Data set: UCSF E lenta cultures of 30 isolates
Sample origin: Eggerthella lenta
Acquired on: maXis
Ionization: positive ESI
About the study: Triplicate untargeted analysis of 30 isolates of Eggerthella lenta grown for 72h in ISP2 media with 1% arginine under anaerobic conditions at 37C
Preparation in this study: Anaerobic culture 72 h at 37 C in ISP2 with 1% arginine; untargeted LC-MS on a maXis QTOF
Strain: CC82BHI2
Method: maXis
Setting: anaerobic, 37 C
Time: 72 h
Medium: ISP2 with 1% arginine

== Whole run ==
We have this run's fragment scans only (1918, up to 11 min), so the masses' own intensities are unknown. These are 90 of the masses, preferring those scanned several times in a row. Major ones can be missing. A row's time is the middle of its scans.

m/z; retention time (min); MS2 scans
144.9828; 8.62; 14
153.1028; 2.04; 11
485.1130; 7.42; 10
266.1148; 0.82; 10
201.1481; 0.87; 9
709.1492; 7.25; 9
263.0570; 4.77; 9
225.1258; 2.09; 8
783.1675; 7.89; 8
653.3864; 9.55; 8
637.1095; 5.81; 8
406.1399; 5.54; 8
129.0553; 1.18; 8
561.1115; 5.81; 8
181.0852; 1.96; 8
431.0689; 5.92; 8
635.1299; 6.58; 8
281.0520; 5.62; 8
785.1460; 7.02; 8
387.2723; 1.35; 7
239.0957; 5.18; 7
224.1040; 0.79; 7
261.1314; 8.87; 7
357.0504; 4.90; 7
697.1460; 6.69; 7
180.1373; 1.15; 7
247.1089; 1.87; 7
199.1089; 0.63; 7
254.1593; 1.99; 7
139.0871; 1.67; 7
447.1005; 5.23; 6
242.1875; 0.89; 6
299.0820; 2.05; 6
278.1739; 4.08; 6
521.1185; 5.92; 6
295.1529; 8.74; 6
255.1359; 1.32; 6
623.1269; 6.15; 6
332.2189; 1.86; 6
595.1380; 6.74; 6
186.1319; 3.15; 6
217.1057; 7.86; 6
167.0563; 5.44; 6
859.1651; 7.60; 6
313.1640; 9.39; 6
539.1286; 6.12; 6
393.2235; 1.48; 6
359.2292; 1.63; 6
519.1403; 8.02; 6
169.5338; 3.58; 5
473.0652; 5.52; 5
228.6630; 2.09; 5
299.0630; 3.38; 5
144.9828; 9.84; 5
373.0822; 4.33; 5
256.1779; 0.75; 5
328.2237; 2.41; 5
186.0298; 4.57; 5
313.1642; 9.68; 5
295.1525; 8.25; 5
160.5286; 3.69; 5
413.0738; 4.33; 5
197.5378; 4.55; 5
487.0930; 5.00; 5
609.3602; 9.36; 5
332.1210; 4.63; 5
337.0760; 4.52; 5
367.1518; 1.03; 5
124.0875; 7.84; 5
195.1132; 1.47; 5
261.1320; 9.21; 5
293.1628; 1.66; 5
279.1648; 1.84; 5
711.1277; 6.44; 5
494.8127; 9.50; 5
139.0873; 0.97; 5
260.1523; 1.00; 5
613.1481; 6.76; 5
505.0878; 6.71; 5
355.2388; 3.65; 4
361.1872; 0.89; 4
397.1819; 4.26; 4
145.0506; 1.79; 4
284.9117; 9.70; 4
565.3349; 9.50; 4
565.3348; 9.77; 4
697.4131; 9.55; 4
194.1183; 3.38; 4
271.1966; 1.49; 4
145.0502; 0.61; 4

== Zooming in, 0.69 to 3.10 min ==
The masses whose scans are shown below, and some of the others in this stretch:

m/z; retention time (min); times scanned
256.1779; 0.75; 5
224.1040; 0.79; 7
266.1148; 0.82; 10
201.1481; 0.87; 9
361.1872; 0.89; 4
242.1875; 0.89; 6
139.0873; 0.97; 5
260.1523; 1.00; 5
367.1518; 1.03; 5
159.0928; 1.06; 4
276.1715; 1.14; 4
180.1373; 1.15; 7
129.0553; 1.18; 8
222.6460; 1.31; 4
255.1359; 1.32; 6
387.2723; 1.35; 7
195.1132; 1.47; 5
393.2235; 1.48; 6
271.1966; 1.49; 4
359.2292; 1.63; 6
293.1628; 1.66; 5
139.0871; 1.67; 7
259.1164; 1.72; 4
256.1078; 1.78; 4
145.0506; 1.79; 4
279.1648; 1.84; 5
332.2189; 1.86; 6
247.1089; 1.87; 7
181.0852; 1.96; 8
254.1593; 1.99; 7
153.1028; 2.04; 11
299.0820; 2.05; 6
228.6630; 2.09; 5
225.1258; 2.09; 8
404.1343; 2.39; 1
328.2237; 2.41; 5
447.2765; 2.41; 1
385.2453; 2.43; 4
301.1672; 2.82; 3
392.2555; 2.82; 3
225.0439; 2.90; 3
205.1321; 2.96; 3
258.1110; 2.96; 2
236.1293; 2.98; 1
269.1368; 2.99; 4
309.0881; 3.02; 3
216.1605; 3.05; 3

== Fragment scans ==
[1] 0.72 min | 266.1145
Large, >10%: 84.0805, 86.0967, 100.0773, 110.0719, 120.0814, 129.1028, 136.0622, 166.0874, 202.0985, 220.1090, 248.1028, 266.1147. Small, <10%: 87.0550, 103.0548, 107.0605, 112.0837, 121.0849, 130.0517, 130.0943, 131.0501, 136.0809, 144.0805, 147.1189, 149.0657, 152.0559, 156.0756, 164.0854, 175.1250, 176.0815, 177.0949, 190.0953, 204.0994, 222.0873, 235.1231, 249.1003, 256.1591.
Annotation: Likely formula C12H15N3O4 ([M+H]+, ion C12H16N3O4+). A better scan would help confirm this. Confidence 0.83.
Assigned peaks:
- 84.0805: C5H10N+
- 86.0967: C5H12N+
- 87.0550: C3H7N2O+
- 103.0548: C8H7+
- 107.0605: C6H7N2+
- 110.0719: C5H8N3+
- 120.0814: C8H10N+
- 129.1028: C6H13N2O+
- 131.0501: C9H7O+
- 144.0805: C10H10N+
- 166.0874: C9H12NO2+
- 176.0815: C9H10N3O+ loss of C3H6O3
- 202.0985: C11H12N3O+ loss of CH2O2 + H2O
- 220.1090: C11H14N3O2+ loss of CH2O2
- 222.0873: C10H12N3O3+ loss of C2H4O
- 248.1028: C12H14N3O3+ loss of H2O
- 266.1147: C12H16N3O4+ (precursor)

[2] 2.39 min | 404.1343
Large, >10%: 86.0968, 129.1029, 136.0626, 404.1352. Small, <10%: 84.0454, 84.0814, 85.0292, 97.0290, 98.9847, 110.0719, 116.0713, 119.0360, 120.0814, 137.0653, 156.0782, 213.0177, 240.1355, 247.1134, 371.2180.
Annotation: Likely formula C14H22N5O7P ([M+H]+, ion C14H23N5O7P+). Confidence 0.86.
Chance of each structure for C14H22N5O7P [M+H]+:
- CCCCOC1C(OP(=O)(O)O)C(CO)OC1n1cnc2c(N)ncnc21 (in silico) (0.07)
- B-Factor, CCCCOP(=O)(O)OC1C(CO)OC(n2cnc3c(N)ncnc32)C1O (0.06)
- CCCCOP(=O)(O)OC1C(O)C(CO)OC1n1cnc2c(N)ncnc21 (in silico) (0.03)
- none of these (0.84)
Assigned peaks:
- 84.0814: C5H10N+
- 86.0968: C5H12N+
- 120.0814: C8H10N+
- 129.1029: C6H13N2O+
- 136.0626: C5H6N5+
- 404.1352: C14H23N5O7P+ (precursor)

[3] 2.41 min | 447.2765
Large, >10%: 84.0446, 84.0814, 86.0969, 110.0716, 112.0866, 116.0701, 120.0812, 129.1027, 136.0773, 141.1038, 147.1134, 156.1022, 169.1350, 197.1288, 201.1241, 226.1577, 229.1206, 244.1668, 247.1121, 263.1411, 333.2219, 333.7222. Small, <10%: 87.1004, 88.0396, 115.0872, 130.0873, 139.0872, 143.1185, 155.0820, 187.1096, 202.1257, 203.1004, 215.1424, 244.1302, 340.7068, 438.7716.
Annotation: By mass alone: 169.1350 C9H17N2O+, 147.1134 C6H15N2O2+, 141.1038 C7H13N2O+, 136.0773 C8H10NO+, 130.0873 C6H12NO2+, 120.0812 C8H10N+, 116.0701 C5H10NO2+, 115.0872 C5H11N2O+, 112.0866 C5H10N3+, 88.0396 C3H6NO2+, 86.0969 C5H12N+, 84.0814 C5H10N+, 84.0446 C4H6NO+.

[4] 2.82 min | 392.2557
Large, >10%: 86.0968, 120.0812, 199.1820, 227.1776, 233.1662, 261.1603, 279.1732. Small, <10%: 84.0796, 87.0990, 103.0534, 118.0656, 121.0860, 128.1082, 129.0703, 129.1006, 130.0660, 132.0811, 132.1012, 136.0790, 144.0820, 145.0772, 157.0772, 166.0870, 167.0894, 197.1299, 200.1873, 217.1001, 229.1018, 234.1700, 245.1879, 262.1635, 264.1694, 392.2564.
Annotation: Likely formula C21H33N3O4 ([M+H]+, ion C21H34N3O4+). Confidence 0.97.
Chance of each structure for C21H33N3O4 [M+H]+:
- Leu-Leu-Phe, CC(C)CC(N)C(=O)NC(CC(C)C)C(=O)NC(Cc1ccccc1)C(=O)O (0.14)
- Ile-Leu-Phe, CCC(C)C(N)C(=O)NC(CC(C)C)C(=O)NC(Cc1ccccc1)C(=O)O (0.05)
- Ile-Ile-Phe, CCC(C)C(N)C(=O)NC(C(=O)NC(Cc1ccccc1)C(=O)O)C(C)CC (0.04)
- Leu-Ile-Phe, CCC(C)C(NC(=O)C(N)CC(C)C)C(=O)NC(Cc1ccccc1)C(=O)O (0.03)
- none of these (0.74)
Assigned peaks:
- 86.0968: C5H12N+
- 120.0812: C8H10N+
- 145.0772: C9H9N2+
- 166.0870: C9H12NO2+
- 199.1820: C11H23N2O+
- 227.1776: C12H23N2O2+
- 233.1662: C14H21N2O+
- 245.1879: C12H25N2O3+
- 261.1603: C15H21N2O2+
- 279.1732: C15H23N2O3+
- 392.2564: C21H34N3O4+ (precursor)

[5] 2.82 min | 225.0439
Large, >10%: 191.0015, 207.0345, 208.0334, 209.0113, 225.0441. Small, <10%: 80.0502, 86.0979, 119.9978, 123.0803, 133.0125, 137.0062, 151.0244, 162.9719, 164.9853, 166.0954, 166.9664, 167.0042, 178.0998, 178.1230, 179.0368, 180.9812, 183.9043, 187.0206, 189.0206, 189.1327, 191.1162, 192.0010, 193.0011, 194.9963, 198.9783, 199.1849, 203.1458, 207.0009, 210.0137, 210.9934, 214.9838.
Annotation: Ion formula probably C16H5N2+. May be an in-source fragment.

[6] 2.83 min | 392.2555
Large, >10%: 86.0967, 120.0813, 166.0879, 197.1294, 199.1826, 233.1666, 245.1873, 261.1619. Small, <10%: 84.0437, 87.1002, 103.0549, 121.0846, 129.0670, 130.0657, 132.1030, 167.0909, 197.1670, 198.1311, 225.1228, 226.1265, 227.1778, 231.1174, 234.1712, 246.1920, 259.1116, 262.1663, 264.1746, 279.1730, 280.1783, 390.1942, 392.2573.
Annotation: Tentatively Phe-Leu-Ile, CCC(C)C(NC(=O)C(CC(C)C)NC(=O)C(N)Cc1ccccc1)C(=O)O or a related isomer (C21H33N3O4, [M+H]+). Confidence 0.51.
Assigned peaks:
- 84.0437: C4H6NO+
- 86.0967: C5H12N+
- 120.0813: C8H10N+
- 129.0670: C5H9N2O2+
- 130.0657: C9H8N+
- 132.1030: C6H14NO2+
- 166.0879: C9H12NO2+
- 197.1294: C10H17N2O2+
- 231.1174: C18H15+
- 233.1666: C14H21N2O+
- 245.1873: C12H25N2O3+
- 261.1619: C15H21N2O2+
- 279.1730: C15H23N2O3+
- 392.2573: C21H34N3O4+ (precursor)

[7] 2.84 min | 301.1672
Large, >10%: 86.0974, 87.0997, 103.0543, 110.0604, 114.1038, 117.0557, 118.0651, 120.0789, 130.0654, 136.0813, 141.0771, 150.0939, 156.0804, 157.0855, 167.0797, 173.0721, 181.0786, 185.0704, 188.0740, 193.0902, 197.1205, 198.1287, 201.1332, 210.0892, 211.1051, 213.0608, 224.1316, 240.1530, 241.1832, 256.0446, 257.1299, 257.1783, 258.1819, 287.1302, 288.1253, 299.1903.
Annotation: Losses from the precursor: CO2 to 257.1783. By mass alone: 141.0771 C5H9N4O+, 130.0654 C9H8N+, 118.0651 C8H8N+, 117.0557 C5H9O3+, 103.0543 C8H7+, 86.0974 C5H12N+. Formula candidates: C16H21N4O2+, score 0.19.

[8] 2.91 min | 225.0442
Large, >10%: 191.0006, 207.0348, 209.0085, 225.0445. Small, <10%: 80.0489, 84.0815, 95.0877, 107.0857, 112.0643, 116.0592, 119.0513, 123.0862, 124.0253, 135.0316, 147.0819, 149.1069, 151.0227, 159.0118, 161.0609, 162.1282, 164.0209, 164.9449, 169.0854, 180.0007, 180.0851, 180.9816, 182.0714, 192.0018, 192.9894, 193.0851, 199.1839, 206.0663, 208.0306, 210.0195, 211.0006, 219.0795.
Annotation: Losses from the precursor: H2O to 207.0348.

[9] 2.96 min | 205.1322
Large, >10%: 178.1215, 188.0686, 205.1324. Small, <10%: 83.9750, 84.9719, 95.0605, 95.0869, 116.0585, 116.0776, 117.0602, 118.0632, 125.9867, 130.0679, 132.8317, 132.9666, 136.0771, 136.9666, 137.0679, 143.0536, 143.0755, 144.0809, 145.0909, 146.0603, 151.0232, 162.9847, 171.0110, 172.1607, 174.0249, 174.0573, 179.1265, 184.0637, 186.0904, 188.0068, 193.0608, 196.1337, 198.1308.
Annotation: Ion formula C10H18N2NaO+; adduct and structure open. A better scan would help confirm this. Confidence 0.93.
Assigned peaks:
- 95.0605: C5H7N2+
- 95.0869: C7H11+
- 118.0632: C6H9NNa+ loss of C4H9NO
- 178.1215: C9H17NNaO+ loss of HCN
- 205.1324: C10H18N2NaO+ (precursor)

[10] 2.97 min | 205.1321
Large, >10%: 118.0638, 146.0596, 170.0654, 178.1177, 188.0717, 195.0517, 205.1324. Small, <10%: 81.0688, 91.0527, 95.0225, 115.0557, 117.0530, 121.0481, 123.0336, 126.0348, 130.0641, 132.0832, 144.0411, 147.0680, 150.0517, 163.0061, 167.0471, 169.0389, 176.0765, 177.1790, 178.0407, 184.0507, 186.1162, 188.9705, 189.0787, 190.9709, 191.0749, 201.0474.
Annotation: Ion formula probably C10H18N2NaO+. A better scan would help confirm this. Some main peaks are unassigned, so the spectrum may be mixed.

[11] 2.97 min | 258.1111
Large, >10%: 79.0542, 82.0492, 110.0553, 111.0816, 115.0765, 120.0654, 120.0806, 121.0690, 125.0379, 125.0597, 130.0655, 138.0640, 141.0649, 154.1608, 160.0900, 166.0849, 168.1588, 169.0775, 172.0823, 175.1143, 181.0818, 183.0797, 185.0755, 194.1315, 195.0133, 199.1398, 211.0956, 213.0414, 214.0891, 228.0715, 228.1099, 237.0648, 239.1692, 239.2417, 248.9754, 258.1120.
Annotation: Ion formula probably C13H17NNaO3+. Another ion of the same compound would help confirm this.

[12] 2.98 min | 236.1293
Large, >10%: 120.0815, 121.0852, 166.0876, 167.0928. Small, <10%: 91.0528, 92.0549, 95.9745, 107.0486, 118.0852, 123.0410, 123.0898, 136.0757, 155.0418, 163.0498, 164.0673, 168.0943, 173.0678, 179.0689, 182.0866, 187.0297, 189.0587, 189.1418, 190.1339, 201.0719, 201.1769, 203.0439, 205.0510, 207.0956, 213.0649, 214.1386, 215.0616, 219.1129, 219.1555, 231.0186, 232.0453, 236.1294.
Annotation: Likely Phe-C4:0, CCCC(=O)NC(Cc1ccccc1)C(=O)O or a close isomer (C13H17NO3, [M+H]+). A better scan would help confirm this. Confidence 0.77.
Chance of each structure for C13H17NO3 [M+H]+:
- Phe-C4:0, CCCC(=O)NC(Cc1ccccc1)C(=O)O (0.48)
- 2-(2-methylpropanoylamino)-3-phenylpropanoic acid, CC(C)C(=O)NC(Cc1ccccc1)C(=O)O (0.16)
- none of these (0.36)
Assigned peaks:
- 107.0486: C7H7O+
- 120.0815: C8H10N+
- 166.0876: C9H12NO2+ loss of C4H6O
- 236.1294: C13H18NO3+ (precursor)

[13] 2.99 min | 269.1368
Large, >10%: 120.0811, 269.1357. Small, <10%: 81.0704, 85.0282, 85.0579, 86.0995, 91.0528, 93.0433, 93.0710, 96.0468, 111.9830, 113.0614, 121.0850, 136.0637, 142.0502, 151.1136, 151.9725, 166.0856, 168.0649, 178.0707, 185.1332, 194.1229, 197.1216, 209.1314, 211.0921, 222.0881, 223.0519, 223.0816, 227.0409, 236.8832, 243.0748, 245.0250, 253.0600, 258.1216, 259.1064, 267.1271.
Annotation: By mass alone: 120.0811 C8H10N+, 93.0710 C7H9+, 85.0282 C4H5O2+, 81.0704 C6H9+.

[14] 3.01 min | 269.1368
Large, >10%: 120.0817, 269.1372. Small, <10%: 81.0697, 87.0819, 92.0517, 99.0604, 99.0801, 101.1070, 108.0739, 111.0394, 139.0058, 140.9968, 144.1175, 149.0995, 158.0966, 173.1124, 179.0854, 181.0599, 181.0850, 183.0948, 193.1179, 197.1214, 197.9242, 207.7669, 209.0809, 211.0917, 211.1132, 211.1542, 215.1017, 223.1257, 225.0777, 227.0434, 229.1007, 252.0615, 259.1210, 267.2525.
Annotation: By mass alone: 158.0966 C11H12N+, 120.0817 C8H10N+, 101.1070 C5H13N2+, 81.0697 C6H9+.

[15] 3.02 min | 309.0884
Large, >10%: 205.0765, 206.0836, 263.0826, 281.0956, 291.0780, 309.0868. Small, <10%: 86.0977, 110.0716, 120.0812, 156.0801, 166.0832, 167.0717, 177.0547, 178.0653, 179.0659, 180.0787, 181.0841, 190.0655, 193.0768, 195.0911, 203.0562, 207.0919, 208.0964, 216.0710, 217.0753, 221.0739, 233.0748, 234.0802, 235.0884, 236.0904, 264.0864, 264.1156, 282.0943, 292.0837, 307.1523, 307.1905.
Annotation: [M+H]+ of C17H12N2O4; best candidate, uncertain: Flazin, O=C(O)c1cc2c([nH]c3ccccc32)c(-c2ccc(CO)o2)n1. Confidence 0.50.
Chance of each structure for C17H12N2O4 [M+H]+:
- Flazin, O=C(O)c1cc2c([nH]c3ccccc32)c(-c2ccc(CO)o2)n1 (0.50)
- O=C1c2ncccc2-c2[nH]c(=O)c3cc(CO)c(CO)cc3c21 (0.03)
- none of these (0.47)
Assigned peaks:
- 177.0547: C10H9O3+
- 178.0653: C13H8N+
- 190.0655: C14H8N+
- 193.0768: C13H9N2+
- 205.0765: C14H9N2+
- 206.0836: C14H10N2+•
- 207.0919: C14H11N2+
- 235.0884: C15H11N2O+ loss of C2H2O3
- 263.0826: C16H11N2O2+ loss of CH2O2
- 291.0780: C17H11N2O3+ loss of H2O
- 292.0837: C17H12N2O3+•
- 309.0868: C17H13N2O4+ (precursor)

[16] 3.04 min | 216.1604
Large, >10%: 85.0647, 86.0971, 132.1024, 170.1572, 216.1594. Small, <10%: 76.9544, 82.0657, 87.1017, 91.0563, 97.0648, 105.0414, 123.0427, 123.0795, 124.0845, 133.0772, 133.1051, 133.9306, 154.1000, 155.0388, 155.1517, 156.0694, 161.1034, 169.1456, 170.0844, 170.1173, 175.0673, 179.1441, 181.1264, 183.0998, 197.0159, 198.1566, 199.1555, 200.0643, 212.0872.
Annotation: Likely formula C11H21NO3 ([M+H]+, ion C11H22NO3+). A better scan would help confirm this. Confidence 0.76.
Assigned peaks:
- 85.0647: C5H9O+
- 86.0971: C5H12N+
- 97.0648: C6H9O+
- 132.1024: C6H14NO2+ loss of C5H8O
- 170.1173: C9H16NO2+ loss of C2H6O
- 216.1594: C11H22NO3+ (precursor)

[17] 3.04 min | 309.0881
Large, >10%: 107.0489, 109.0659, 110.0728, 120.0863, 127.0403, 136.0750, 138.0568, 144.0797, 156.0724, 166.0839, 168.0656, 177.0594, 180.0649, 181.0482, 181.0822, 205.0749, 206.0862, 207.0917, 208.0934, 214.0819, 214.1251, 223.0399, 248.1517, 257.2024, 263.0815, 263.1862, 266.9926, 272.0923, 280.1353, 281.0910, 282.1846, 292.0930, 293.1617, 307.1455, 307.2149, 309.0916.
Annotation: Ion formula probably C17H13N2O4+.

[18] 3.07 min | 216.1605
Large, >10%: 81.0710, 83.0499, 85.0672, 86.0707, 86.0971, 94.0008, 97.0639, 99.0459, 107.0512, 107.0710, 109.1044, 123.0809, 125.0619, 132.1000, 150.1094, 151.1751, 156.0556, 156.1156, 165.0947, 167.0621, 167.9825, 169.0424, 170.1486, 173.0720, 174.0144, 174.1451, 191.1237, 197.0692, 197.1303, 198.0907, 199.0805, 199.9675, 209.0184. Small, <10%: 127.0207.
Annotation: Likely formula C11H21NO3 ([M+H]+, ion C11H22NO3+).

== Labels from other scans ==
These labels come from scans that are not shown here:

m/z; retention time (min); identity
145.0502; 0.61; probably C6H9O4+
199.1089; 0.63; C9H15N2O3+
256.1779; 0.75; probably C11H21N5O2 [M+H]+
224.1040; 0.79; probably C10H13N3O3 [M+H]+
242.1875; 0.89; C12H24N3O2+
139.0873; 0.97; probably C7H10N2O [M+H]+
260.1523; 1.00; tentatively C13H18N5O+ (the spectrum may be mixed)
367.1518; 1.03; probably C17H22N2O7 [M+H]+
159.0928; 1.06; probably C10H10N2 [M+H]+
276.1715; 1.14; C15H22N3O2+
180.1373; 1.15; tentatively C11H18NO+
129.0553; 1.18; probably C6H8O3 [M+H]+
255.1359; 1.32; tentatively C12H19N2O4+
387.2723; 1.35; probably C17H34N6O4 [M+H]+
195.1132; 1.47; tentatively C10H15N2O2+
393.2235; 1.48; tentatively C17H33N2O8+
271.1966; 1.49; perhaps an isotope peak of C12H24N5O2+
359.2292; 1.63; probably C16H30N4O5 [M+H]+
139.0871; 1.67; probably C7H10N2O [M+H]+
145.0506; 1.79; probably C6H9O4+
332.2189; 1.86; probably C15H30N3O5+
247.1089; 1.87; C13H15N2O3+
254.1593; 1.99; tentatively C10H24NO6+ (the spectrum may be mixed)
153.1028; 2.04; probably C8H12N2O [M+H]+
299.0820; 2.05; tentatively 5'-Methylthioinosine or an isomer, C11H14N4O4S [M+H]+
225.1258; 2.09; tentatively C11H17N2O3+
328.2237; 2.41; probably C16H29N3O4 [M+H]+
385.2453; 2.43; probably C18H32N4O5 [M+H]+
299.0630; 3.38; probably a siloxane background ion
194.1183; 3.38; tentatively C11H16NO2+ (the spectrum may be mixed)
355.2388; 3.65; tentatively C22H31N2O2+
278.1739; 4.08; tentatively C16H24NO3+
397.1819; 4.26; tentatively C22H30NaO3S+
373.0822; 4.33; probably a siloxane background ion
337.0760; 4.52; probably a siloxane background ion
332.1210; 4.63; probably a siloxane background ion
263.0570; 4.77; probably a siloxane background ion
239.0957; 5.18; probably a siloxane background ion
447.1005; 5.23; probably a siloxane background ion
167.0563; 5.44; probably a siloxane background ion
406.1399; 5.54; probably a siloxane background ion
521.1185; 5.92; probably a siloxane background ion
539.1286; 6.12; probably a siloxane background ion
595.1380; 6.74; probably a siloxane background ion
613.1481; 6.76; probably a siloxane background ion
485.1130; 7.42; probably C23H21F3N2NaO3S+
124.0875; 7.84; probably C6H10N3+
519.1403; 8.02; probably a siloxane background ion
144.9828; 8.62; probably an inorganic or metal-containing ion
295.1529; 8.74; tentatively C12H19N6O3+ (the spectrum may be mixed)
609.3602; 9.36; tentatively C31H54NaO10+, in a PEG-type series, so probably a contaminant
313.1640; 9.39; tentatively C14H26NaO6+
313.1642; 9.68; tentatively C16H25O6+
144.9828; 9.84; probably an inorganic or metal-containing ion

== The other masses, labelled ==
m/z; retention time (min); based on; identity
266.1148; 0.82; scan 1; probably C12H15N3O4 [M+H]+
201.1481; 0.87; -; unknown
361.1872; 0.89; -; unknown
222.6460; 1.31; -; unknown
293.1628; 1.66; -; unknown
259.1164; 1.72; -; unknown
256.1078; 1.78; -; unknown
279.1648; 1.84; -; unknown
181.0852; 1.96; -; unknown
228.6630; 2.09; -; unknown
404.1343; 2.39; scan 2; probably C14H22N5O7P [M+H]+
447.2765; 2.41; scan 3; unknown
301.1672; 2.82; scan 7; unknown
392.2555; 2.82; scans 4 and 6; tentatively Phe-Leu-Ile or an isomer, C21H33N3O4 [M+H]+
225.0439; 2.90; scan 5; tentatively C16H5N2+
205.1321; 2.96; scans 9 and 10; probably C10H18N2NaO+
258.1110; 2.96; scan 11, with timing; probably [M+Na]+ of the molecule that gives 236.1293 (likely Phe-C4:0 or an isomer)
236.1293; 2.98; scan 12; likely Phe-C4:0 or an isomer, C13H17NO3 [M+H]+
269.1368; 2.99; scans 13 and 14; unknown
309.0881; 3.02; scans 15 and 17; tentatively Flazin, C17H12N2O4 [M+H]+
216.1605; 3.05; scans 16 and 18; probably C11H21NO3 [M+H]+
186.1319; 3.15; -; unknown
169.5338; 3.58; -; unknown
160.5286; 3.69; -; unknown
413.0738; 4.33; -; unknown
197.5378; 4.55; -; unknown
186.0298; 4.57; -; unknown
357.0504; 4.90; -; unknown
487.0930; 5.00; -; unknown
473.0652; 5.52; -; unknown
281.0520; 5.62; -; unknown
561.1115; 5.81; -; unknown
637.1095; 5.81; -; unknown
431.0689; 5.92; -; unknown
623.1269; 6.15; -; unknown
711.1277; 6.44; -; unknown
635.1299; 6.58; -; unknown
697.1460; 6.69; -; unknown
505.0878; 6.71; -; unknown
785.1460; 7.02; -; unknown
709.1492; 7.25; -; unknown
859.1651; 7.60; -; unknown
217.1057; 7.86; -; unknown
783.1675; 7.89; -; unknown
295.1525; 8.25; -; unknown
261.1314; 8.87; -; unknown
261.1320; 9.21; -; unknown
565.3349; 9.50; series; likely a PEG-type polymer or detergent, in a series with steps of C2H4O
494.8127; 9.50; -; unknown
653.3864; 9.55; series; likely a PEG-type polymer or detergent, in a series with steps of C2H4O
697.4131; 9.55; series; likely a PEG-type polymer or detergent, in a series with steps of C2H4O
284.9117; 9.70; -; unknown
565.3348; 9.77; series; likely a PEG-type polymer or detergent, in a series with steps of C2H4O

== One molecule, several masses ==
- At 2.98 min, 2 masses probably come from one molecule, likely Phe-C4:0 or an isomer (C13H17NO3): 236.1293 [M+H]+ and 258.1110 [M+Na]+.